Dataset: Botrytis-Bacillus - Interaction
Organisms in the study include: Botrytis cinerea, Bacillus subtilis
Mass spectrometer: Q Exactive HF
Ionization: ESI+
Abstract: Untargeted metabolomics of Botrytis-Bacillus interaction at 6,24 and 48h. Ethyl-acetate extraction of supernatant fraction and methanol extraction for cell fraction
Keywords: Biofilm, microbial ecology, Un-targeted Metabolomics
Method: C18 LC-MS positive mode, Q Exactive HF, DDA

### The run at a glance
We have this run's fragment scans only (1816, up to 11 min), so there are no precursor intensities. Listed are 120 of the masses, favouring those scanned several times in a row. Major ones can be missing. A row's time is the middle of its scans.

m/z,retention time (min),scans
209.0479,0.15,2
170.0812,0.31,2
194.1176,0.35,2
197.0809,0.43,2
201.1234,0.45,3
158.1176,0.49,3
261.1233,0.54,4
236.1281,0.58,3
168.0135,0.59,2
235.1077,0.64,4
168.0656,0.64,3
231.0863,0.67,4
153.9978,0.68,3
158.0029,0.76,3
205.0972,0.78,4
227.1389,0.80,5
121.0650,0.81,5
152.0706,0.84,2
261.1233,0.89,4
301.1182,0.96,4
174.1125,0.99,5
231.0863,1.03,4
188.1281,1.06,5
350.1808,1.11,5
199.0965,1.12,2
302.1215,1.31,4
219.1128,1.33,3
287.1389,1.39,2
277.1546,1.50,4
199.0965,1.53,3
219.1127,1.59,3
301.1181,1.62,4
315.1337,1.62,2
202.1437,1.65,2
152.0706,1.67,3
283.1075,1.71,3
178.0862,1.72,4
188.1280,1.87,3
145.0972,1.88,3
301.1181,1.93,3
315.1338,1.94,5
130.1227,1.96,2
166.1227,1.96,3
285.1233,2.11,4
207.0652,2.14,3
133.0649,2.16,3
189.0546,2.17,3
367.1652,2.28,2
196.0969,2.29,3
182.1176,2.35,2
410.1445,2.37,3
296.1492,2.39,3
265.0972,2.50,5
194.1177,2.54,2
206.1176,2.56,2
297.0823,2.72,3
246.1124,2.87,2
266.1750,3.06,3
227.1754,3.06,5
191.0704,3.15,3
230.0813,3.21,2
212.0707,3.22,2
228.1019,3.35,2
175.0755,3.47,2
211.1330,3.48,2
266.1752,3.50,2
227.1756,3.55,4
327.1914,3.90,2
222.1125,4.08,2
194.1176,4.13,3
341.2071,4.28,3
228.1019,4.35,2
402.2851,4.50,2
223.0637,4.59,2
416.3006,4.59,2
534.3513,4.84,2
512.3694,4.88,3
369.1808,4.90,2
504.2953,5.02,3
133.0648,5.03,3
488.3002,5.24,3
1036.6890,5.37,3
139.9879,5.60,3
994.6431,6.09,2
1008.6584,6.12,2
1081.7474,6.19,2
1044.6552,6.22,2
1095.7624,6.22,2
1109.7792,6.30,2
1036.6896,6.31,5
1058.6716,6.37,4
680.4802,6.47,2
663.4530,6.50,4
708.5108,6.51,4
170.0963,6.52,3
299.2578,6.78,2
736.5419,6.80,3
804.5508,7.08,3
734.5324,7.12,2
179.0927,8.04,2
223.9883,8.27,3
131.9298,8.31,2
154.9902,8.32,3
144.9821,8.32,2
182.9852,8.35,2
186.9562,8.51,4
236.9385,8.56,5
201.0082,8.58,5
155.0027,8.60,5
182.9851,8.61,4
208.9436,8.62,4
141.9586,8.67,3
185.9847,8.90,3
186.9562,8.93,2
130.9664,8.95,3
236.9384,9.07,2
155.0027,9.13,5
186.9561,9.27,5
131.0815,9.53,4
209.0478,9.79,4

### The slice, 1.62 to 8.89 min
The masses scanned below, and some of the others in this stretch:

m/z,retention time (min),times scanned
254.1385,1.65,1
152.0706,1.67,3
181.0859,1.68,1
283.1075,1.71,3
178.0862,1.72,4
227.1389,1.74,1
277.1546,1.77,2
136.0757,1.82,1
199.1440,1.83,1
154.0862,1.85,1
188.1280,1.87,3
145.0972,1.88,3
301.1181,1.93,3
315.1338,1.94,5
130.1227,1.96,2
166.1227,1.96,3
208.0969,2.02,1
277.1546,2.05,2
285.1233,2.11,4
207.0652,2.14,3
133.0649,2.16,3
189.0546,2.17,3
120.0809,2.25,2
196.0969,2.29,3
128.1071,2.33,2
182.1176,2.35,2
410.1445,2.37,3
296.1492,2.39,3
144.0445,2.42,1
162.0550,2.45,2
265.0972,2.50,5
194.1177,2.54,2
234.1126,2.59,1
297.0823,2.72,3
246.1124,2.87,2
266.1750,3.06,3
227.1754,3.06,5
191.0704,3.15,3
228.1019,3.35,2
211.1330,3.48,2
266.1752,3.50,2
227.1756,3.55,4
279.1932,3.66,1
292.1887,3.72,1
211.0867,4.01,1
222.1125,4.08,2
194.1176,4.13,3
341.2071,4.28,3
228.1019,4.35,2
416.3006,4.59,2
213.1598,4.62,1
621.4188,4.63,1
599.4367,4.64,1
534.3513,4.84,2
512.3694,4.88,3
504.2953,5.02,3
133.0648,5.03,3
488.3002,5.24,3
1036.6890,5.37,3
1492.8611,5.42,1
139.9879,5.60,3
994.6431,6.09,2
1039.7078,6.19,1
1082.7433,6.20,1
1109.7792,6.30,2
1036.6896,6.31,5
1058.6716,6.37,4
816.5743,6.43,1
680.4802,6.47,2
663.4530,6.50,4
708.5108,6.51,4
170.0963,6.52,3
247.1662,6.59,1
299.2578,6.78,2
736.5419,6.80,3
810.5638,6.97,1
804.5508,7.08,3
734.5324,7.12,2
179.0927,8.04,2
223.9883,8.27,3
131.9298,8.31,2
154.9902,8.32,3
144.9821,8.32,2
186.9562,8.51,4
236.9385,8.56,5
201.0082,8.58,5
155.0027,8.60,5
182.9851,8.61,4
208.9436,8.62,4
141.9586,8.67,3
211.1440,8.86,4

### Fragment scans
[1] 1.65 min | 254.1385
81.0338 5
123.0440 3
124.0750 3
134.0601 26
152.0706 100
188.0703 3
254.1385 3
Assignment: Ion formula probably C13H20NO4+.
Peak formulas, by exact mass:
81.0338: C5H5O+
134.0601: C8H8NO+
152.0706: C8H10NO2+
254.1385: C13H20NO4+ precursor

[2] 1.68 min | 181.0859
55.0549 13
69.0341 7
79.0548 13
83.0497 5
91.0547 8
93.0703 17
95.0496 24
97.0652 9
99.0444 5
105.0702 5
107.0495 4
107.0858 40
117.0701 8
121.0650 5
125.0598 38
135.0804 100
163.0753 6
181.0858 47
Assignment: Ion formula C10H13O3+; adduct and structure open.
Peak formulas, by exact mass:
55.0549: C4H7+
69.0341: C4H5O+
79.0548: C6H7+
83.0497: C5H7O+ loss of C5H6O2
91.0547: C7H7+ loss of C3H6O3
93.0703: C7H9+ loss of C3H4O3
95.0496: C6H7O+ loss of C4H6O2
97.0652: C6H9O+ loss of C4H4O2
99.0444: C5H7O2+ loss of C5H6O
105.0702: C8H9+ loss of C2H4O3
107.0495: C7H7O+ loss of C3H6O2
107.0858: C8H11+ loss of C2H2O3
117.0701: C9H9+ loss of CH2O2 + H2O
121.0650: C8H9O+ loss of C2H4O2
125.0598: C7H9O2+ loss of C3H4O
135.0804: C9H11O+ loss of CH2O2
163.0753: C10H11O2+ loss of H2O
181.0858: C10H13O3+ precursor

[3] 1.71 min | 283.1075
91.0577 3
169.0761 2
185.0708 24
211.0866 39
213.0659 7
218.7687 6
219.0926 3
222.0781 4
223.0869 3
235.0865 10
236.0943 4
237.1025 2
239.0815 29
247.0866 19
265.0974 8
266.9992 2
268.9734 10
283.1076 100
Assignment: Ion formula C16H15N2O3+; adduct and structure open.
Peak formulas, by exact mass:
169.0761: C11H9N2+
185.0708: C11H9N2O+ loss of C5H6O2
211.0866: C13H11N2O+ loss of C3H4O2
213.0659: C12H9N2O2+ loss of C4H6O
219.0926: C15H11N2+ loss of CH2O2 + H2O
223.0869: C14H11N2O+ loss of C2H4O2
235.0865: C15H11N2O+ loss of CH4O2
237.1025: C15H13N2O+ loss of CH2O2
239.0815: C14H11N2O2+ loss of C2H4O
247.0866: C16H11N2O+ loss of 2 H2O
265.0974: C16H13N2O2+ loss of H2O
283.1076: C16H15N2O3+ precursor

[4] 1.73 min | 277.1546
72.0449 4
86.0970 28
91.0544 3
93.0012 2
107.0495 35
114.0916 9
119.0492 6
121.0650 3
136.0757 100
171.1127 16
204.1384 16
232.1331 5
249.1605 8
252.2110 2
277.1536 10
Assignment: Neutral formula C15H20N2O3 ([M+H]+); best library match Cyclo(Tyr-Leu), SMILES CC(C)CC1NC(=O)C(Cc2ccc(O)cc2)NC1=O. Regioisomers cannot be ruled out by MS2. Belongs to Organic acids and derivatives > Carboxylic acids and derivatives.
Peak formulas, by exact mass:
72.0449: C3H6NO+
86.0970: C5H12N+
91.0544: C7H7+
107.0495: C7H7O+
114.0916: C6H12NO+
119.0492: C8H7O+
121.0650: C8H9O+
136.0757: C8H10NO+
171.1127: C8H15N2O2+
204.1384: C13H18NO+ loss of C2H3NO2
232.1331: C14H18NO2+ loss of CH3NO
249.1605: C14H21N2O2+ loss of CO
277.1536: C15H21N2O3+ precursor

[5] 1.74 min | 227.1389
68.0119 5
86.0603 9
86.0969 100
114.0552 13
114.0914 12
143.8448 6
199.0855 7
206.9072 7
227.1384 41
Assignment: Likely formula C11H18N2O3 ([M+H]+, ion C11H19N2O3+). Class: Carboxylic acids and derivatives.
Peak formulas, by exact mass:
86.0603: C4H8NO+
86.0969: C5H12N+
114.0552: C5H8NO2+
114.0914: C6H12NO+
227.1384: C11H19N2O3+ precursor
Structure candidates for C11H18N2O3 [M+H]+, most likely first:
CC(C)CC1NC(=O)C2C(O)CCN2C1=O, p=0.10
CC(C)CC1N=C(O)C2CCC(O)N2C1=O, p=0.09
cyclo(L-Leu-L-4-Hyp), CC(C)CC1NC(=O)C2CC(O)CN2C1=O, p=0.04
not listed, p=0.77

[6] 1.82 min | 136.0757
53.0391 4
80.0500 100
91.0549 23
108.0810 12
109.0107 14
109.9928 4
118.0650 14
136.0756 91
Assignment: Ion formula C8H10NO+; adduct and structure open.
Peak formulas, by exact mass:
53.0391: C4H5+ loss of C4H5NO
80.0500: C5H6N+ loss of C3H4O
91.0549: C7H7+ loss of CH3NO
108.0810: C7H10N+ loss of CO
118.0650: C8H8N+ loss of H2O
136.0756: C8H10NO+ precursor

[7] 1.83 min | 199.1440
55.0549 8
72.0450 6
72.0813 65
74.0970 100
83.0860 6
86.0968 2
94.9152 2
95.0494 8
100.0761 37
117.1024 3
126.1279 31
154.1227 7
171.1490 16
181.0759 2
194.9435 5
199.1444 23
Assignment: Ion formula C10H19N2O2+; adduct and structure open.
Peak formulas, by exact mass:
55.0549: C4H7+
72.0450: C3H6NO+
72.0813: C4H10N+
74.0970: C4H12N+
83.0860: C6H11+
95.0494: C6H7O+
100.0761: C5H10NO+ loss of C5H9NO
126.1279: C8H16N+ loss of C2H3NO2
154.1227: C9H16NO+ loss of CH3NO
171.1490: C9H19N2O+ loss of CO
199.1444: C10H19N2O2+ precursor

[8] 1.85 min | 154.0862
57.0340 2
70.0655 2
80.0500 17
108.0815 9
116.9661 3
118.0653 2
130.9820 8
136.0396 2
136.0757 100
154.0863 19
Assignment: Likely formula C8H11NO2 ([M+H]+, ion C8H12NO2+).
Peak formulas, by exact mass:
80.0500: C5H6N+ loss of C3H6O2
108.0815: C7H10N+ loss of CH2O2
136.0757: C8H10NO+ loss of H2O
154.0863: C8H12NO2+ precursor
Structure candidates for C8H11NO2 [M+H]+, most likely first:
1-[5-(hydroxymethyl)-1H-pyrrol-2-yl]propan-1-one, CCC(=O)c1ccc(CO)[nH]1, p=0.07
4-(1H-pyrrol-2-yl)butanoic acid, O=C(O)CCCc1ccc[nH]1, p=0.04
not listed, p=0.89

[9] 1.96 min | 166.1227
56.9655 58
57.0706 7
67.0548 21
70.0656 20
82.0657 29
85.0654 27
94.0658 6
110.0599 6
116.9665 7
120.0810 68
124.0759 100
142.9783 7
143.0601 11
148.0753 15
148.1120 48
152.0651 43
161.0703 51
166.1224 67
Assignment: Ion formula C10H16NO+; adduct and structure open.
Peak formulas, by exact mass:
57.0706: C4H9+
67.0548: C5H7+ loss of C5H9NO
70.0656: C4H8N+ loss of C6H8O
82.0657: C5H8N+ loss of C5H8O
85.0654: C5H9O+ loss of C5H7N
94.0658: C6H8N+ loss of C4H8O
110.0599: C6H8NO+ loss of C4H8
120.0810: C8H10N+ loss of C2H6O
124.0759: C7H10NO+ loss of C3H6
148.1120: C10H14N+ loss of H2O
166.1224: C10H16NO+ precursor

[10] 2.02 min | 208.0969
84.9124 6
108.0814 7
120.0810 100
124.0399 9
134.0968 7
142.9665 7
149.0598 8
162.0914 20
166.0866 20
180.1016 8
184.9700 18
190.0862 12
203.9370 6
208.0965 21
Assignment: Likely formula C11H13NO3 ([M+H]+, ion C11H14NO3+). Class: Carboxylic acids and derivatives.
Peak formulas, by exact mass:
108.0814: C7H10N+
120.0810: C8H10N+ loss of C3H4O3
124.0399: C6H6NO2+ loss of C5H8O
134.0968: C9H12N+ loss of C2H2O3
149.0598: C9H9O2+ loss of C2H5NO
162.0914: C10H12NO+ loss of CH2O2
166.0866: C9H12NO2+ loss of C2H2O
180.1016: C10H14NO2+ loss of CO
190.0862: C11H12NO2+ loss of H2O
208.0965: C11H14NO3+ precursor
Structure candidates for C11H13NO3 [M+H]+, most likely first:
N-acetylphenylalanine, CC(=O)NC(Cc1ccccc1)C(=O)O, p=0.34
not listed, p=0.66

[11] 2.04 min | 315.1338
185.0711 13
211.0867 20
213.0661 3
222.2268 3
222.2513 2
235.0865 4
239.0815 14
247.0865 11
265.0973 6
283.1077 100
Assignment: Likely formula C17H18N2O4 ([M+H]+, ion C17H19N2O4+). Class: Harmala alkaloids.
Peak formulas, by exact mass:
185.0711: C11H9N2O+
211.0867: C13H11N2O+
235.0865: C15H11N2O+
239.0815: C14H11N2O2+ loss of C3H8O2
247.0865: C16H11N2O+
265.0973: C16H13N2O2+
283.1077: C16H15N2O3+ loss of CH4O
Structure candidates for C17H18N2O4 [M+H]+, most likely first:
COC(CC(=O)c1nccc2c1[nH]c1ccccc12)C(O)CO (in silico), p=0.18
not listed, p=0.82

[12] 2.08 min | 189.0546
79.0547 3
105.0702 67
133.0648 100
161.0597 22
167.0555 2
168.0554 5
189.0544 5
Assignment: Ion formula C11H9O3+; adduct and structure open.
Peak formulas, by exact mass:
105.0702: C8H9+ loss of C3O3
133.0648: C9H9O+ loss of C2O2
161.0597: C10H9O2+ loss of CO
189.0544: C11H9O3+ precursor

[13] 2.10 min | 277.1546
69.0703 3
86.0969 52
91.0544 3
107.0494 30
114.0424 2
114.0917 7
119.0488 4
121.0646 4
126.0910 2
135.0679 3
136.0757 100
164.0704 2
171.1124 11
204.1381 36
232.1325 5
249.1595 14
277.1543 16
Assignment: [M+H]+, C15H20N2O3, CC(C)CC1NC(=O)C(Cc2ccc(O)cc2)NC1=O, Cyclo(Tyr-Leu) [level 2] Isomers are not excluded.
Peak formulas, by exact mass:
69.0703: C5H9+
86.0969: C5H12N+
91.0544: C7H7+
107.0494: C7H7O+
114.0917: C6H12NO+
119.0488: C8H7O+
121.0646: C8H9O+
126.0910: C7H12NO+
136.0757: C8H10NO+
164.0704: C9H10NO2+
171.1124: C8H15N2O2+
204.1381: C13H18NO+ loss of C2H3NO2
249.1595: C14H21N2O2+ loss of CO
277.1543: C15H21N2O3+ precursor

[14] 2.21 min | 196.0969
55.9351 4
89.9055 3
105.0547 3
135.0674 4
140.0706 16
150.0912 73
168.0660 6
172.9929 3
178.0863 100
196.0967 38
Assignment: Ion formula C10H14NO3+; adduct and structure open.
Peak formulas, by exact mass:
140.0706: C7H10NO2+ loss of C3H4O
150.0912: C9H12NO+ loss of CH2O2
168.0660: C8H10NO3+ loss of C2H4
178.0863: C10H12NO2+ loss of H2O
196.0967: C10H14NO3+ precursor

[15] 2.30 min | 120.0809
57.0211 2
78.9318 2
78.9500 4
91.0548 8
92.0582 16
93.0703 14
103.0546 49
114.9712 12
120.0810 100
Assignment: Ion formula C8H10N+; adduct and structure open.
Peak formulas, by exact mass:
91.0548: C7H7+ loss of CH3N
93.0703: C7H9+ loss of HCN
103.0546: C8H7+ loss of NH3
120.0810: C8H10N+ precursor

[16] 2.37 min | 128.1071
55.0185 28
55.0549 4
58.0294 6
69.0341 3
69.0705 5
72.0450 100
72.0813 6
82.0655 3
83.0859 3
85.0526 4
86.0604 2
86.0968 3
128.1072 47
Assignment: Ion formula C7H14NO+; adduct and structure open. Class: Carboxylic acids and derivatives.
Peak formulas, by exact mass:
55.0185: C3H3O+ loss of C4H11N
58.0294: C2H4NO+ loss of C5H10
69.0705: C5H9+ loss of C2H5NO
72.0450: C3H6NO+ loss of C4H8
72.0813: C4H10N+ loss of C3H4O
128.1072: C7H14NO+ precursor

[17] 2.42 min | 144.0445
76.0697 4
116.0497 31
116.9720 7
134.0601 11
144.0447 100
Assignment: Likely formula C9H5NO ([M+H]+, ion C9H6NO+).
Peak formulas, by exact mass:
116.0497: C8H6N+ loss of CO
144.0447: C9H6NO+ precursor

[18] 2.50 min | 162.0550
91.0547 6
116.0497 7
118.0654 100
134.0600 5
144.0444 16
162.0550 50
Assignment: C9H7NO2, seen as [M+H]+. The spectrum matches Indole-3-carboxylic acid, OC(=O)c1c[nH]c2ccccc12 (MSI level 2). Compound class: Organoheterocyclic compounds > Indoles and derivatives.
Peak formulas, by exact mass:
91.0547: C7H7+ loss of C2HNO2
116.0497: C8H6N+ loss of CH2O2
118.0654: C8H8N+ loss of CO2
134.0600: C8H8NO+ loss of CO
144.0444: C9H6NO+ loss of H2O
162.0550: C9H8NO2+ precursor

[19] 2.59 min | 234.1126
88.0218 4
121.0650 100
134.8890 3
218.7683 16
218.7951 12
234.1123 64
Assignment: Ion formula probably C13H16NO3+.
Peak formulas, by exact mass:
121.0650: C8H9O+
234.1123: C13H16NO3+ precursor

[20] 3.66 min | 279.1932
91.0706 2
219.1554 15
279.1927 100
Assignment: Ion formula probably C20H24N+. What was isolated is the M+1 isotope of that ion.

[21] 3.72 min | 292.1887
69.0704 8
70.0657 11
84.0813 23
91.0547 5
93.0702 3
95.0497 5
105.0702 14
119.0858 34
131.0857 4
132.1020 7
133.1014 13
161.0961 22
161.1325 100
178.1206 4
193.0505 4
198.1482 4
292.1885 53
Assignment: Likely formula C15H27NO3 ([M+Na]+, ion C15H27NNaO3+). Another ion of the same compound would help confirm this.
Peak formulas, by exact mass:
69.0704: C5H9+
70.0657: C4H8N+
84.0813: C5H10N+
91.0547: C7H7+
95.0497: C6H7O+
105.0702: C8H9+
119.0858: C9H11+
131.0857: C10H11+
132.1020: C6H14NO2+
133.1014: C10H13+
161.1325: C12H17+
178.1206: C9H17NNaO+
292.1885: C15H27NNaO3+ precursor

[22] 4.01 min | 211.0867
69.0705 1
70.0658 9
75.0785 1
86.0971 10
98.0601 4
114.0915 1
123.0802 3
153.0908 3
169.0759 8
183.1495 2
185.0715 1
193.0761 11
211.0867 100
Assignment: Tentatively 1-acetyl beta carboline, CC(=O)c1nccc2c1[nH]c1ccccc12 (C13H10N2O, [M+H]+).

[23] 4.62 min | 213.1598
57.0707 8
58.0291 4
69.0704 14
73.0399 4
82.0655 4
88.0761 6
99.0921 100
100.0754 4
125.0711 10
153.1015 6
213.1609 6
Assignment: Likely formula C11H20N2O2 ([M+H]+, ion C11H21N2O2+).
Peak formulas, by exact mass:
57.0707: C4H9+
69.0704: C5H9+
82.0655: C5H8N+
88.0761: C4H10NO+
99.0921: C5H11N2+
125.0711: C6H9N2O+ loss of C5H12O
153.1015: C8H13N2O+ loss of C3H8O
213.1609: C11H21N2O2+ precursor
Structure candidates for C11H20N2O2 [M+H]+, most likely first:
1-[3-(2-methylpropyl)-1,2,4-oxadiazol-5-yl]pentan-2-ol, CCCC(O)Cc1nc(CC(C)C)no1, p=0.11
not listed, p=0.89

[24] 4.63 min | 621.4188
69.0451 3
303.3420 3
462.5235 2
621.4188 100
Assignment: Ion formula C30H62NaO11+; adduct and structure open. Another ion of the same compound would help confirm this.

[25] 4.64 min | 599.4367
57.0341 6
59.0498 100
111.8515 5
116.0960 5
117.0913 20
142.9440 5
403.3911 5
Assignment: [M+H]+ of C30H62O11; probably PPG (10), CC(O)COC(C)COC(C)COC(C)COC(C)COC(C)COC(C)COC(C)COC(C)COC(C)CO or a near isomer. Class: Organooxygen compounds.
Peak formulas, by exact mass:
57.0341: C3H5O+
59.0498: C3H7O+
117.0913: C6H13O2+
Structure candidates for C30H62O11 [M+H]+, most likely first:
PPG (10), CC(O)COC(C)COC(C)COC(C)COC(C)COC(C)COC(C)COC(C)COC(C)COC(C)CO, p=0.44
CC(O)COC(C)COC(C)COC(C)COC(C)COCC(C)OCC(C)OCC(C)OCC(C)OCC(C)O, p=0.11
not listed, p=0.45

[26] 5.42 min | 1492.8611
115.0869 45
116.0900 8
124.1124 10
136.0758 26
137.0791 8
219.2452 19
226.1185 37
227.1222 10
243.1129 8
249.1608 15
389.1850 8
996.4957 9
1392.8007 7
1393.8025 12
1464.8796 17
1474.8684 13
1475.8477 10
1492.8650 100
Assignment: Ion formula probably C74H118N13O19+. Another ion of the same compound would help confirm this.
Peak formulas, by exact mass:
115.0869: C5H11N2O+
124.1124: C8H14N+
136.0758: C8H10NO+
226.1185: C10H16N3O3+
243.1129: C14H15N2O2+
249.1608: C14H21N2O2+
1393.8025: C69H109N12O18+ loss of C5H9NO
1464.8796: C73H118N13O18+ loss of CO
1475.8477: C74H115N12O19+ loss of NH3
1492.8650: C74H118N13O19+ precursor

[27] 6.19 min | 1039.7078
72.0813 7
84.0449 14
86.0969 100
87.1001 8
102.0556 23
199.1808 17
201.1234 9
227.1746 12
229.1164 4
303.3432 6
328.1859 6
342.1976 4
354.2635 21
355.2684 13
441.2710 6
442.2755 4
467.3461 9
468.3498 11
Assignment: Likely formula C53H95N7O13 ([M+H]+, ion C53H96N7O13+). What was isolated is the M+1 isotope of that ion.

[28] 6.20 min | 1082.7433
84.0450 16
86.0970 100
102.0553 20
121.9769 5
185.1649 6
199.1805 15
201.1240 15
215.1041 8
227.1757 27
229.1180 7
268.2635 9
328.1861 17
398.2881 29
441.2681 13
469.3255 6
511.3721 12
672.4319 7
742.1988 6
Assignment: Ion formula probably C54H100N9O13+.
Peak formulas, by exact mass:
84.0450: C4H6NO+
86.0970: C5H12N+
102.0553: C4H8NO2+
185.1649: C10H21N2O+
199.1805: C11H23N2O+
201.1240: C9H17N2O3+
215.1041: C10H11N6+
227.1757: C12H23N2O2+
229.1180: C10H17N2O4+
268.2635: C17H34NO+
441.2681: C16H37N6O8+

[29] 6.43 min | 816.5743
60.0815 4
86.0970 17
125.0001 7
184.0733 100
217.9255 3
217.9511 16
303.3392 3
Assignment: Ion formula probably C44H83NO10P+. Class: Glycerophospholipids.
Peak formulas, by exact mass:
86.0970: C5H12N+
125.0001: C2H6O4P+
184.0733: C5H15NO4P+

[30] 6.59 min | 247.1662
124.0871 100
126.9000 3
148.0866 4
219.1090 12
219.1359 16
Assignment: Ion formula probably C12H19N6+. This scan alone may not settle the call.
Peak formulas, by exact mass:
124.0871: C6H10N3+
219.1359: C10H15N6+ loss of C2H4

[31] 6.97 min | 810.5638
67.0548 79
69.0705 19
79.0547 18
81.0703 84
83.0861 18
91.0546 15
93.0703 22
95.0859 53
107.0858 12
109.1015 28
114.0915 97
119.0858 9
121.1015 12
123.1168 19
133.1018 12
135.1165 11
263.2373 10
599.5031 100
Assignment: Ion formula probably C45H81NO9P+.
Peak formulas, by exact mass:
67.0548: C5H7+
69.0705: C5H9+
79.0547: C6H7+
81.0703: C6H9+
83.0861: C6H11+
91.0546: C7H7+
93.0703: C7H9+
95.0859: C7H11+
107.0858: C8H11+
109.1015: C8H13+
114.0915: C6H12NO+
119.0858: C9H11+
121.1015: C9H13+
123.1168: C9H15+
133.1018: C10H13+
135.1165: C10H15+
263.2373: C18H31O+
599.5031: C39H67O4+

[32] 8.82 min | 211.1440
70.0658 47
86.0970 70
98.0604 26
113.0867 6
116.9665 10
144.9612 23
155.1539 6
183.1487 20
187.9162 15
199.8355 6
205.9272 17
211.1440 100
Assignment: [M+H]+ of C11H18N2O2; probably Cyclo(proline-leucine), CC(C)CC1NC(=O)C2CCCN2C1=O or a near isomer. Class: Carboxylic acids and derivatives.
Peak formulas, by exact mass:
70.0658: C4H8N+
86.0970: C5H12N+
98.0604: C5H8NO+
155.1539: C9H19N2+ loss of C2O2
183.1487: C10H19N2O+ loss of CO
211.1440: C11H19N2O2+ precursor
Structure candidates for C11H18N2O2 [M+H]+, most likely first:
Cyclo(proline-leucine), CC(C)CC1NC(=O)C2CCCN2C1=O, p=0.47
not listed, p=0.53

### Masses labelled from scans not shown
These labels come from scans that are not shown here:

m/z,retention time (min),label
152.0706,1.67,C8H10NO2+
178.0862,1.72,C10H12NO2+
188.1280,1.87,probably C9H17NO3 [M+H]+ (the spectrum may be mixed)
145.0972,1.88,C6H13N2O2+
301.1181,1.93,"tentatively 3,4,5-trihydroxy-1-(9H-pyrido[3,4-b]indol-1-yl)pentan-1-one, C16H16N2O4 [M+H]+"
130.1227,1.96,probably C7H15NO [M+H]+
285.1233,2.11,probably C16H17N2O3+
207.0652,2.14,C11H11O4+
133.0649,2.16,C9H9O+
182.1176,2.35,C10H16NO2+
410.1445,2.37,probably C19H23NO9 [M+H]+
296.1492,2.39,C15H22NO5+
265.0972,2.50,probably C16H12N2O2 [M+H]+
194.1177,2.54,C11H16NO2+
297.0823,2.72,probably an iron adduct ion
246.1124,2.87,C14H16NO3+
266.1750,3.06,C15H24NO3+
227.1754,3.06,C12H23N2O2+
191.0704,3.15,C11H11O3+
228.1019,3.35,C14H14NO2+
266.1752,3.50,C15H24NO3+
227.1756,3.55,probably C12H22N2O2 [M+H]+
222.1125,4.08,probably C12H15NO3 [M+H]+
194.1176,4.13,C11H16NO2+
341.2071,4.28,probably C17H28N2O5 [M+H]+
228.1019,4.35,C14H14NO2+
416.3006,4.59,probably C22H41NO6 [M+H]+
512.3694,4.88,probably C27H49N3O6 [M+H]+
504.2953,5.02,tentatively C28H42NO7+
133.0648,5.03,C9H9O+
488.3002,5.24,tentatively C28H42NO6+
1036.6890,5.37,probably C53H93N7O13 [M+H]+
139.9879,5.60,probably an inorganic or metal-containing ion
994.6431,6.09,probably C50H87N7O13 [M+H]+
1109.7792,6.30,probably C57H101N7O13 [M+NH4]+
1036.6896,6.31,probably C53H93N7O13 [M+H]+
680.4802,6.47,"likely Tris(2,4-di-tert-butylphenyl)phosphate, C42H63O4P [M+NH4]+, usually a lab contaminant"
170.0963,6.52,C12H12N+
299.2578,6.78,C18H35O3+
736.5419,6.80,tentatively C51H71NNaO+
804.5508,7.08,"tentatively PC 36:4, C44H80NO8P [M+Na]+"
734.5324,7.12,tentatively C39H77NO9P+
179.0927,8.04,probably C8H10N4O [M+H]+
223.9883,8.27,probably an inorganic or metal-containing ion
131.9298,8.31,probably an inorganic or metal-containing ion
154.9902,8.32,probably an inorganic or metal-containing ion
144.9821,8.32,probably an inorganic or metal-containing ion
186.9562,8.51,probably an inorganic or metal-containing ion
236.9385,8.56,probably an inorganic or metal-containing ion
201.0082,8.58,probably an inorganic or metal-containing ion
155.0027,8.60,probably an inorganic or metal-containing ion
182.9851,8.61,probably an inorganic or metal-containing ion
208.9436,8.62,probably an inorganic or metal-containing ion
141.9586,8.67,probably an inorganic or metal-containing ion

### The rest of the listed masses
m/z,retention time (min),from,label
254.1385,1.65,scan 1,tentatively C13H20NO4+
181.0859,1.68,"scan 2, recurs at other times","C10H13O3+ (perhaps background, or a peak's tail)"
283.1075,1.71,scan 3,C16H15N2O3+
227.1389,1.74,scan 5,probably C11H18N2O3 [M+H]+
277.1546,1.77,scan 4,"putatively Cyclo(Tyr-Leu) or an isomer, C15H20N2O3 [M+H]+"
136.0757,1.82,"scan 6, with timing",probably [M+H-H2O]+ of the molecule that gives 154.0862 (C8H11NO2)
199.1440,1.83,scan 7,C10H19N2O2+
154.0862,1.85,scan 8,probably C8H11NO2 [M+H]+
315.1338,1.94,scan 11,probably C17H18N2O4 [M+H]+
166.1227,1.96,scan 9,C10H16NO+
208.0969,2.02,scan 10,probably C11H13NO3 [M+H]+
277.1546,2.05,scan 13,"putatively Cyclo(Tyr-Leu) or an isomer, C15H20N2O3 [M+H]+"
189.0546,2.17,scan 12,C11H9O3+
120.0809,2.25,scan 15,C8H10N+
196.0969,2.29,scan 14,C10H14NO3+
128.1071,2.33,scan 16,C7H14NO+
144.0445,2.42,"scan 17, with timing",probably [M+H-H2O]+ of the molecule that gives 162.0550 (putatively Indole-3-carboxylic acid)
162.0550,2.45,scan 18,"putatively Indole-3-carboxylic acid, C9H7NO2 [M+H]+"
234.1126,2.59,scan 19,tentatively C13H16NO3+
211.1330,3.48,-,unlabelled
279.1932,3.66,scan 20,perhaps an isotope peak of C20H24N+
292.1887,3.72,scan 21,probably C15H27NO3 [M+Na]+
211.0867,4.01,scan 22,"tentatively 1-acetyl beta carboline, C13H10N2O [M+H]+"
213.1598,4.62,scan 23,probably C11H20N2O2 [M+H]+
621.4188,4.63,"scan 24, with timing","probably [M+Na]+ of the molecule that gives 599.4367 (likely PPG (10) or an isomer), usually a lab contaminant"
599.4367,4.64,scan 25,"likely PPG (10) or an isomer, C30H62O11 [M+H]+, usually a lab contaminant"
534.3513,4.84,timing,probably [M+Na]+ of the molecule that gives 512.3694 (C27H49N3O6)
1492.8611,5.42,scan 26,tentatively C74H118N13O19+
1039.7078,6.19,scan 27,perhaps an isotope peak of C53H96N7O13+
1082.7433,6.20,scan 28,tentatively C54H100N9O13+
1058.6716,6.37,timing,probably [M+Na]+ of the molecule that gives 1036.6896 (C53H93N7O13)
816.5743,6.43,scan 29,tentatively C44H83NO10P+
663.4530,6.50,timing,"probably [M+H]+ of the molecule that gives 680.4802 (likely Tris(2,4-di-tert-butylphenyl)phosphate), usually a lab contaminant"
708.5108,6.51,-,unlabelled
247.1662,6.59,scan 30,tentatively C12H19N6+
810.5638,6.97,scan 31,tentatively C45H81NO9P+
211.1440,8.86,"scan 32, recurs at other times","likely Cyclo(proline-leucine) or an isomer, C11H18N2O2 [M+H]+ (perhaps background, or a peak's tail)"

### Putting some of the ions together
- At 1.85 min, 2 masses probably come from one molecule, C8H11NO2: 154.0862 [M+H]+ and 136.0757 [M+H-H2O]+.
- At 2.45 min, 2 masses probably come from one molecule, putatively Indole-3-carboxylic acid (C9H7NO2): 162.0550 [M+H]+ and 144.0445 [M+H-H2O]+.
- At 4.64 min, 2 masses probably come from one molecule, likely PPG (10) or an isomer (C30H62O11), usually a lab contaminant: 599.4367 [M+H]+ and 621.4188 [M+Na]+.
- At 4.88 min, 2 masses probably come from one molecule, C27H49N3O6: 512.3694 [M+H]+ and 534.3513 [M+Na]+.
- At 6.31 min, 2 masses probably come from one molecule, C53H93N7O13: 1036.6896 [M+H]+ and 1058.6716 [M+Na]+.
- At 6.47 min, 2 masses probably come from one molecule, likely Tris(2,4-di-tert-butylphenyl)phosphate (C42H63O4P), usually a lab contaminant: 680.4802 [M+NH4]+ and 663.4530 [M+H]+.